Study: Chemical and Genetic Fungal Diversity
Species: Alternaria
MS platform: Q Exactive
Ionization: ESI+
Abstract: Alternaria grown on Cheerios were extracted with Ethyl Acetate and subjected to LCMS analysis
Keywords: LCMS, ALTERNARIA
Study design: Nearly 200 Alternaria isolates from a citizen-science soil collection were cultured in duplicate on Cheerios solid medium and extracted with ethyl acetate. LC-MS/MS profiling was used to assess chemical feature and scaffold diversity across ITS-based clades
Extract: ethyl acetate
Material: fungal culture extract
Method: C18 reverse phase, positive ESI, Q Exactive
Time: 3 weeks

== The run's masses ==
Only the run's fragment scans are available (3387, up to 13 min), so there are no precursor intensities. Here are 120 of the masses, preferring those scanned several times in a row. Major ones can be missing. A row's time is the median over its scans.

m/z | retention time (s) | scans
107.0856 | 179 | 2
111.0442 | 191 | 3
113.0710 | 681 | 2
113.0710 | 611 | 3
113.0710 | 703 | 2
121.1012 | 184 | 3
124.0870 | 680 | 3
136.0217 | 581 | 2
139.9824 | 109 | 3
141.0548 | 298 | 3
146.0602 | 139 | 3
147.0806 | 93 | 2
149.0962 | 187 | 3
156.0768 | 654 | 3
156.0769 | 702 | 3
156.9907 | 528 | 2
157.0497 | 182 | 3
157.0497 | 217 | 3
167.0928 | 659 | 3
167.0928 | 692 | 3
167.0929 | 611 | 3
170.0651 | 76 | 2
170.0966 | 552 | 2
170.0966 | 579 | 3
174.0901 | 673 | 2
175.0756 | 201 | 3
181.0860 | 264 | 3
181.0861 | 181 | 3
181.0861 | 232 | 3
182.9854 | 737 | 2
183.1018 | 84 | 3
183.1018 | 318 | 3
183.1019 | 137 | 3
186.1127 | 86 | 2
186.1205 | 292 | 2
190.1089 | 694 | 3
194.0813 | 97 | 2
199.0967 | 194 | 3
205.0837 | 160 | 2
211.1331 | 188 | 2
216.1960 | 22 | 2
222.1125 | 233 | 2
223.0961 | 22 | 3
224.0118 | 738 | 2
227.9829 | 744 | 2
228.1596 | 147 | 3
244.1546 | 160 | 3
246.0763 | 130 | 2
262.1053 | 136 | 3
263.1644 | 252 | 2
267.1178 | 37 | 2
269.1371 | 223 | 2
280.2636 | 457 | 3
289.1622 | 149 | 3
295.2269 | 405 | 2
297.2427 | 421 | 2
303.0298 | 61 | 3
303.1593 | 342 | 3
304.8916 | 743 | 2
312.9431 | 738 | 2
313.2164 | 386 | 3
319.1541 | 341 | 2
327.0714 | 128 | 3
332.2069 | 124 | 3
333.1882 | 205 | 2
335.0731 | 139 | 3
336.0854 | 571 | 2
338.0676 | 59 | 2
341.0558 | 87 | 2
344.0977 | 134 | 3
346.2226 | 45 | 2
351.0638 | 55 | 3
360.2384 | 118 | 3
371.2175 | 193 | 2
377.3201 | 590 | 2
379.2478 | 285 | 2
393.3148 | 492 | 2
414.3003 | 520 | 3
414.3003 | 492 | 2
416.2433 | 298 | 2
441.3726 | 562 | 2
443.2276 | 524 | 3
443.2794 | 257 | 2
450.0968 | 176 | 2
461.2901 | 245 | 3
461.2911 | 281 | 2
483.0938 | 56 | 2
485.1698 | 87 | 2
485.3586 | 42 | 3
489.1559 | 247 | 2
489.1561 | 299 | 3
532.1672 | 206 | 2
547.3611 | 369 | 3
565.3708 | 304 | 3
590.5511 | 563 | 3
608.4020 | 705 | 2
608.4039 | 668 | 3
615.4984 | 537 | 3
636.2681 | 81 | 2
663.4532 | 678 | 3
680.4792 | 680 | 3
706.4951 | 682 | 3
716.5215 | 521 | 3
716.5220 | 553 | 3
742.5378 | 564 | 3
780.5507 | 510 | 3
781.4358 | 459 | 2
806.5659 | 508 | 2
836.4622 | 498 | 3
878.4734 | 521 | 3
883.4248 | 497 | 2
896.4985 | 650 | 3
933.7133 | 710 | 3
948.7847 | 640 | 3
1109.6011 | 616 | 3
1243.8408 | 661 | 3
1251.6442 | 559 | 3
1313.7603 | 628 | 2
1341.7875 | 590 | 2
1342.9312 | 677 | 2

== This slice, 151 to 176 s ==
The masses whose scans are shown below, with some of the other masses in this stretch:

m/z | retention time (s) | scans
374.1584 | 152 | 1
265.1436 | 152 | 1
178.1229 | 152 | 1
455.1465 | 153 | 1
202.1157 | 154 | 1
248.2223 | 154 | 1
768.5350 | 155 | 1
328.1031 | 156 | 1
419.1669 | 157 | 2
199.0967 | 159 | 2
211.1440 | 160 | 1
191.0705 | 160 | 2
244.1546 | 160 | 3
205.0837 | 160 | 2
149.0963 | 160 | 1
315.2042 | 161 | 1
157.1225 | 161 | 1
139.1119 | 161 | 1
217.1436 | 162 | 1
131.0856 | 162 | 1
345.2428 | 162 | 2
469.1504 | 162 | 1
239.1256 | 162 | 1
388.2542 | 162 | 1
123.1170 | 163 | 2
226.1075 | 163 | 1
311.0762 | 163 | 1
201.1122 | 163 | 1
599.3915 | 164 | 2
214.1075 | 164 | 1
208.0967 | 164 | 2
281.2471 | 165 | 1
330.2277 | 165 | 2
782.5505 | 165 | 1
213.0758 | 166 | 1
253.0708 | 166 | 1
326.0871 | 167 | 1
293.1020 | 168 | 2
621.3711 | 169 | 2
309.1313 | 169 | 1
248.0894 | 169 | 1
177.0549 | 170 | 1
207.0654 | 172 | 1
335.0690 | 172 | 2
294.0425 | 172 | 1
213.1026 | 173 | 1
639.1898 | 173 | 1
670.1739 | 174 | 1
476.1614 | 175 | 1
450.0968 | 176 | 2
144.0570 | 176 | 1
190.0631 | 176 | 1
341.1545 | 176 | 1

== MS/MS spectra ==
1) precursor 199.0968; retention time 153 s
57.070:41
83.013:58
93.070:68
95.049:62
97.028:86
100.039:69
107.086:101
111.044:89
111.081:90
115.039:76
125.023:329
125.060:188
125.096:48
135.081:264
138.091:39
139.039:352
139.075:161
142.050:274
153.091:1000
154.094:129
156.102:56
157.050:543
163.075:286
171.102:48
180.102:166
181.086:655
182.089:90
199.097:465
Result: Composition C10H15O4+; not identified further. Estimated probability 1.00.

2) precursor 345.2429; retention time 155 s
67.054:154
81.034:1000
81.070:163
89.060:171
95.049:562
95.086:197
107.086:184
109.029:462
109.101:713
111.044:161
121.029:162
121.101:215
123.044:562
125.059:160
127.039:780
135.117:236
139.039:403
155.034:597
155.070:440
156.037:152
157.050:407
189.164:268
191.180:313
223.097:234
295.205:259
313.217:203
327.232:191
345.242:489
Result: Assigned product ions: 127.039 C6H7O3+, 123.044 C7H7O2+, 109.101 C8H13+, 109.029 C6H5O2+, 95.049 C6H7O+, 81.034 C5H5O+. Composition C22H33O3+; not identified further. Estimated probability 1.00. Class: Prenol lipids.

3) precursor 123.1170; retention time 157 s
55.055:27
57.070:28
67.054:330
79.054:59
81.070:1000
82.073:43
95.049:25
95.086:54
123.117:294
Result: Assigned ions: 81.070 C6H9+, 79.054 C6H7+, 67.054 C5H7+. Composition C9H15+; not identified further. Estimated probability 1.00.

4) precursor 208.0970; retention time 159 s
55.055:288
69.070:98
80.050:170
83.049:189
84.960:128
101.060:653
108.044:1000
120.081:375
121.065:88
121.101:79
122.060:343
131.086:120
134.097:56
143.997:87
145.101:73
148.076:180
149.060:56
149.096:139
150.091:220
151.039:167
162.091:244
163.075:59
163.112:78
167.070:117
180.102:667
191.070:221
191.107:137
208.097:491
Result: Composition C11H14NO3+; not identified further. Estimated probability 0.99.

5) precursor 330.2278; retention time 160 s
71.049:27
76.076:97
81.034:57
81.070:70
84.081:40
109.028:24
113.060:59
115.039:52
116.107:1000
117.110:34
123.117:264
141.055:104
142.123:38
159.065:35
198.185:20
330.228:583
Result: Likely formula C17H31NO5 ([M+H]+, ion C17H32NO5+). Estimated probability 0.94.
Structure candidates for C17H31NO5 [M+H]+, most likely first: 0.09 COCCN1C(C)(C)CC(OC(=O)CCCC(=O)O)CC1(C)C (in silico) | 0.06 COCCN1C(C)(C)CC(OC(=O)CCC(=O)OC)CC1(C)C (in silico) | 0.85 not listed

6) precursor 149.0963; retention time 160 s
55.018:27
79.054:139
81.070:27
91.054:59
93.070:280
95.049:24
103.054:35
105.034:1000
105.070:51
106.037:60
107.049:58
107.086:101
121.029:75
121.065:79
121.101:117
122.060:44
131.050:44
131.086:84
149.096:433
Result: Composition C10H13O+; not identified further. Estimated probability 1.00.

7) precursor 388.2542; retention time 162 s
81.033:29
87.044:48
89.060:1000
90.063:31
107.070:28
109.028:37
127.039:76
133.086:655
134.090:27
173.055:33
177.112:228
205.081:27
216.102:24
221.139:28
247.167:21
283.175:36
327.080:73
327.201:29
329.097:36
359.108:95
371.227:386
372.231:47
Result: [M+NH4]+ of C16H34O9, probably Octaethylene glycol, OCCOCCOCCOCCOCCOCCOCCOCCO. Estimated probability 0.89. Class: Organooxygen compounds.
Structure candidates for C16H34O9 [M+NH4]+, most likely first: 0.89 Octaethylene glycol, OCCOCCOCCOCCOCCOCCOCCOCCO | 0.11 not listed

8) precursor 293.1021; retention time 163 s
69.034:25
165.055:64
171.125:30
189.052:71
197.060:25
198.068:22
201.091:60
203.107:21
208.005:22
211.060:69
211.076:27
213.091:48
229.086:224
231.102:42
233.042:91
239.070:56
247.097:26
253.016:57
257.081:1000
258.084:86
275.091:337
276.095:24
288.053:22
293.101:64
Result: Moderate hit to Altenuene, COc1cc(O)c2c(c1)C1=CC(O)C(O)CC1(C)OC2=O; C15H16O6 as [M+H]+. The formula is firmer than the structure. Compound class: Organoheterocyclic compounds > Benzopyrans.

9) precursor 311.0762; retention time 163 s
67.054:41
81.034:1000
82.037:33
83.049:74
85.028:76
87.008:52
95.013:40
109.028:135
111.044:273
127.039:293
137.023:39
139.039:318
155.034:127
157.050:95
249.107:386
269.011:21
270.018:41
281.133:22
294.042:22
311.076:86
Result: Likely formula C14H14O8 ([M+H]+, ion C14H15O8+). Estimated probability 0.78.

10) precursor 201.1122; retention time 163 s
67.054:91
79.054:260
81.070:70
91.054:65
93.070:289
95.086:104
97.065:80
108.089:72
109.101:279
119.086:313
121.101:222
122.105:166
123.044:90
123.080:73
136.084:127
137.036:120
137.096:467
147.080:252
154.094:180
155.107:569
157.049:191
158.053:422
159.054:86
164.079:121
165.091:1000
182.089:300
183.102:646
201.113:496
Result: Assigned ions: 183.102 C10H15O3+, 165.091 C10H13O2+, 155.107 C9H15O2+, 137.096 C9H13O+. Composition C10H17O4+; not identified further. Estimated probability 1.00.

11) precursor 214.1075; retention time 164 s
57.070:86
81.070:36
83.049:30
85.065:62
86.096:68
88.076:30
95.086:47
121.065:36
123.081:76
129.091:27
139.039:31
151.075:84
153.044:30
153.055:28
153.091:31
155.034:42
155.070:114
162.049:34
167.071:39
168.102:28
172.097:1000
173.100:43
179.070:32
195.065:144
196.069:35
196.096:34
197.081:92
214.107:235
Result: Fragment formulas: 197.081 C10H13O4+, 172.097 C8H14NO3+, 155.070 C8H11O3+, 57.070 C4H9+. Composition C10H16NO4+; not identified further. Estimated probability 1.00.

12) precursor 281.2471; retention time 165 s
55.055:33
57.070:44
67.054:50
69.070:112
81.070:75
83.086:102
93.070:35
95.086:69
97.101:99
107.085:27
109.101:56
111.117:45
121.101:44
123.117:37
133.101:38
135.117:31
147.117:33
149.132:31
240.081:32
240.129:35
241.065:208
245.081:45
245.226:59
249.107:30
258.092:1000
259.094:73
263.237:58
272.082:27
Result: Fragments: 97.101 C7H13+, 83.086 C6H11+, 69.070 C5H9+. Composition C18H33O2+; not identified further. Some main peaks are unassigned, so the spectrum may be mixed.

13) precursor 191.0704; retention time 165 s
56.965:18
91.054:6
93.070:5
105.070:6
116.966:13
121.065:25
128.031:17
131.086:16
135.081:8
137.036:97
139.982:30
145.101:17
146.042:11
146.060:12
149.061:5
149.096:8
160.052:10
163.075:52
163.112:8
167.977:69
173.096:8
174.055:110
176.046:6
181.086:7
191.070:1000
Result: Composition C11H11O3+; not identified further. A better scan would help confirm this.

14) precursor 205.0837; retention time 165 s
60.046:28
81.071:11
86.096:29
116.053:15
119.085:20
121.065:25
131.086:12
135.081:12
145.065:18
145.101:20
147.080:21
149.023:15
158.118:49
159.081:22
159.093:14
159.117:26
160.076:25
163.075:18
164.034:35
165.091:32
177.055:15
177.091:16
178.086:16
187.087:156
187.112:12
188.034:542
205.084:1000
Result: Fragments: 165.091 C10H13O2+, 121.065 C8H9O+. Ion formula probably C10H14NaO3+.

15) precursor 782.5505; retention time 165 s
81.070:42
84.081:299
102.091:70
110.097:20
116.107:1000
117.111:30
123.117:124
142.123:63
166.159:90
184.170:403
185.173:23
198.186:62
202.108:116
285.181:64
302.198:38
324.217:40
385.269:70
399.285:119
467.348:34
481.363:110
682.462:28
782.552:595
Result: Low-mass fragments fit 166.159 C11H20N+, 123.117 C9H15+, 116.107 C6H14NO+, 102.091 C5H12NO+, 84.081 C5H10N+. Often a marker: 84.081 (lysine or pipecolate immonium); isomers are possible.

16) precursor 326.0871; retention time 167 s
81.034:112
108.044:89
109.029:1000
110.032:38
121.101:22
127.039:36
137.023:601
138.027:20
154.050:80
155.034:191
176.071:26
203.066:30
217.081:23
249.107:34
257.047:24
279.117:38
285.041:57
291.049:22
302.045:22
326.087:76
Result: Ion formula probably C14H16NO8+. Estimated probability 0.51.

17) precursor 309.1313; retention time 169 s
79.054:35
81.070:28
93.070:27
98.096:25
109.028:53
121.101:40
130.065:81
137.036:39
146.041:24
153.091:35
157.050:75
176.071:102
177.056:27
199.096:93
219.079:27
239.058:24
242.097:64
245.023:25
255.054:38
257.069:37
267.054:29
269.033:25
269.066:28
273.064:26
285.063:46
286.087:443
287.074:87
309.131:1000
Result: Ion formula probably C14H22NaO6+. This ion alone may not settle the call.

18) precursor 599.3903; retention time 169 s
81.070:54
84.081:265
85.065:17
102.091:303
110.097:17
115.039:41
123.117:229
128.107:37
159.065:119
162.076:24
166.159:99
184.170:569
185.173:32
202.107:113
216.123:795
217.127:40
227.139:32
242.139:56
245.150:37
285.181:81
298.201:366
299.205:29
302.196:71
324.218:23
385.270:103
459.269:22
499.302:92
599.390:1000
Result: Ranked ion formulas (unconfirmed): C31H55N2O9+ 0.65. Under C31H55N2O9+: assigned ions: 298.201 C16H28NO4+, 216.123 C10H18NO4+, 184.170 C11H22NO+.

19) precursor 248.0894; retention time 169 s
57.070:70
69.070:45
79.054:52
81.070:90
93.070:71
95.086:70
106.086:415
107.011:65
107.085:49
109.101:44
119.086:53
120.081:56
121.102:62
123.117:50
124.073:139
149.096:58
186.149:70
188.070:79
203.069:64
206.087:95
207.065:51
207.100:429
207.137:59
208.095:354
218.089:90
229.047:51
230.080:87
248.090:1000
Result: Ion formula probably C11H15NNaO4+. A better scan would help confirm this. Estimated probability 0.81.

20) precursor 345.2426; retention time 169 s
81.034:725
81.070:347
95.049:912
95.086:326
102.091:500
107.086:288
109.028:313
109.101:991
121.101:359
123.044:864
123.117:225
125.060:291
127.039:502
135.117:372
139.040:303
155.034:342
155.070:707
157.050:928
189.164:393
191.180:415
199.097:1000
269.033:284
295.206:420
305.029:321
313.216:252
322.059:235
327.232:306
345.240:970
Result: Neutral losses: H2O to 327.232, CH4O to 313.216. Low-mass fragments fit 155.070 C8H11O3+, 123.044 C7H7O2+, 109.101 C8H13+, 95.049 C6H7O+, 81.034 C5H5O+.

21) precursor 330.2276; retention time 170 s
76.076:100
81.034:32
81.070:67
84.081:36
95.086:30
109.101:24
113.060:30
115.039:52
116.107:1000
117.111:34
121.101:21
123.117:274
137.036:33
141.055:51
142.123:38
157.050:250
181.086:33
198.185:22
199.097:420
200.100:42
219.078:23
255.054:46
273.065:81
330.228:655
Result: Ion formula probably C17H32NO5+. Estimated probability 0.83.

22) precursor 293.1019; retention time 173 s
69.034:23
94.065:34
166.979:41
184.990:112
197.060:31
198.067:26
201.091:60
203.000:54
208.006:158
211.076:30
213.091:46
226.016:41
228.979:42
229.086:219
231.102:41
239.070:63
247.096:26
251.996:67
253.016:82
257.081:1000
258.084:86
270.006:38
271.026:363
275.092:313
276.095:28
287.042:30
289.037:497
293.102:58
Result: Fragments: 275.092 C15H15O5+, 257.081 C15H13O4+, 239.070 C15H11O3+, 229.086 C14H13O3+, 213.091 C14H13O2+, 201.091 C13H13O2+. Tentatively Altenuene, COc1cc(O)c2c(c1)C1=CC(O)C(O)CC1(C)OC2=O (C15H16O6, [M+H]+). Estimated probability 0.58. Class: Benzopyrans.
Structure candidates for C15H16O6 [M+H]+, most likely first: 0.58 Altenuene, COc1cc(O)c2c(c1)C1=CC(O)C(O)CC1(C)OC2=O | 0.42 not listed

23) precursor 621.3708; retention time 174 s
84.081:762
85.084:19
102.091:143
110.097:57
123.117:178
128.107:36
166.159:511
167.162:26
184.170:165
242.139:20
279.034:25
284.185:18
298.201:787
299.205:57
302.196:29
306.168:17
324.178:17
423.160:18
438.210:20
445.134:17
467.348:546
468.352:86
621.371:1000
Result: Ranked ion formulas (unconfirmed): C28H53N4O11+ 0.18. Low-mass fragments fit 166.159 C11H20N+, 123.117 C9H15+, 110.097 C7H12N+, 102.091 C5H12NO+, 84.081 C5H10N+. Often a marker: 84.081 (lysine or pipecolate immonium); isomers are possible.

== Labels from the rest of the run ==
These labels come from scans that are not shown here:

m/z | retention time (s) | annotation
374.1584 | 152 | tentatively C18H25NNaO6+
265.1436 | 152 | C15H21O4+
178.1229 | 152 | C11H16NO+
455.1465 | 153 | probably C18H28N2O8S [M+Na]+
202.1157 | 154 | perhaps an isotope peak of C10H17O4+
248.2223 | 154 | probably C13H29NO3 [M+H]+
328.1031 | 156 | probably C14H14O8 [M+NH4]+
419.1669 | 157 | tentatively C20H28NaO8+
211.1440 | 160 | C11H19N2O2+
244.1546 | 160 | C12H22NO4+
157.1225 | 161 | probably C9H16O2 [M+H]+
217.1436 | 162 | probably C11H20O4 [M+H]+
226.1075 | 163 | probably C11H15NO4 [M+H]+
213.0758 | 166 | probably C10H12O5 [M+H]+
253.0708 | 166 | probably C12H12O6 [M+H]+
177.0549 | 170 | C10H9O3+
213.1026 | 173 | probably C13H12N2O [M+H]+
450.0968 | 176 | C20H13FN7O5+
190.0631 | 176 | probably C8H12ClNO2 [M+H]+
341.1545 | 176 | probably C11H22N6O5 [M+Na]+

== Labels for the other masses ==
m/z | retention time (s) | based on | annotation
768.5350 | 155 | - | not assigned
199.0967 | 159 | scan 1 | C10H15O4+
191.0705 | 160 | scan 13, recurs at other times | probably C11H11O3+ (perhaps background, or a peak's tail)
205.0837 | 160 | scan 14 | tentatively C10H14NaO3+
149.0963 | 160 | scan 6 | C10H13O+
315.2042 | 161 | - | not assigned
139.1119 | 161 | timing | probably [M+H-H2O]+ of the molecule that gives 157.1225 (C9H16O2)
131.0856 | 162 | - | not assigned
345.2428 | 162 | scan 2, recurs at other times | C22H33O3+ (perhaps background, or a peak's tail)
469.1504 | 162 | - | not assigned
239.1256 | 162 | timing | probably [M+Na]+ of the molecule that gives 217.1436 (C11H20O4)
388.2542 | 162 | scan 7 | likely Octaethylene glycol, C16H34O9 [M+NH4]+, usually a lab contaminant
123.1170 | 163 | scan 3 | C9H15+
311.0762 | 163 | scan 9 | probably C14H14O8 [M+H]+
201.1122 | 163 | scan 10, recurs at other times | C10H17O4+ (perhaps background, or a peak's tail)
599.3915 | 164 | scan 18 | not assigned
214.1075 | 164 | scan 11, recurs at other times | C10H16NO4+ (perhaps background, or a peak's tail)
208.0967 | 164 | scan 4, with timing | probably [M+H-H2O]+ of the molecule that gives 226.1075 (C11H15NO4)
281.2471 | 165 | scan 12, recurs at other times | probably C18H33O2+ (the spectrum may be mixed) (perhaps background, or a peak's tail)
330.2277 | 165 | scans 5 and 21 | probably C17H31NO5 [M+H]+
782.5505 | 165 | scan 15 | not assigned
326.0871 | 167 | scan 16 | tentatively C14H16NO8+
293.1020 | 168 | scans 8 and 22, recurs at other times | tentatively Altenuene or an isomer, C15H16O6 [M+H]+ (perhaps background, or a peak's tail)
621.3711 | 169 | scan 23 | not assigned
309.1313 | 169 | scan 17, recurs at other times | tentatively C14H22NaO6+ (perhaps background, or a peak's tail)
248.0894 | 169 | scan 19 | tentatively C11H15NNaO4+
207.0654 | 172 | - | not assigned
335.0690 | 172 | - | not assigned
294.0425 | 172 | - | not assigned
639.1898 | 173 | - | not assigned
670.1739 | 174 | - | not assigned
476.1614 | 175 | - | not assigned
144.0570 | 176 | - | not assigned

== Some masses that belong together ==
- At 161 s, 2 masses probably come from one molecule, C9H16O2: 157.1225 [M+H]+ and 139.1119 [M+H-H2O]+.
- At 162 s, 2 masses probably come from one molecule, C11H20O4: 217.1436 [M+H]+ and 239.1256 [M+Na]+.
- At 163 s, 2 masses probably come from one molecule, C11H15NO4: 226.1075 [M+H]+ and 208.0967 [M+H-H2O]+.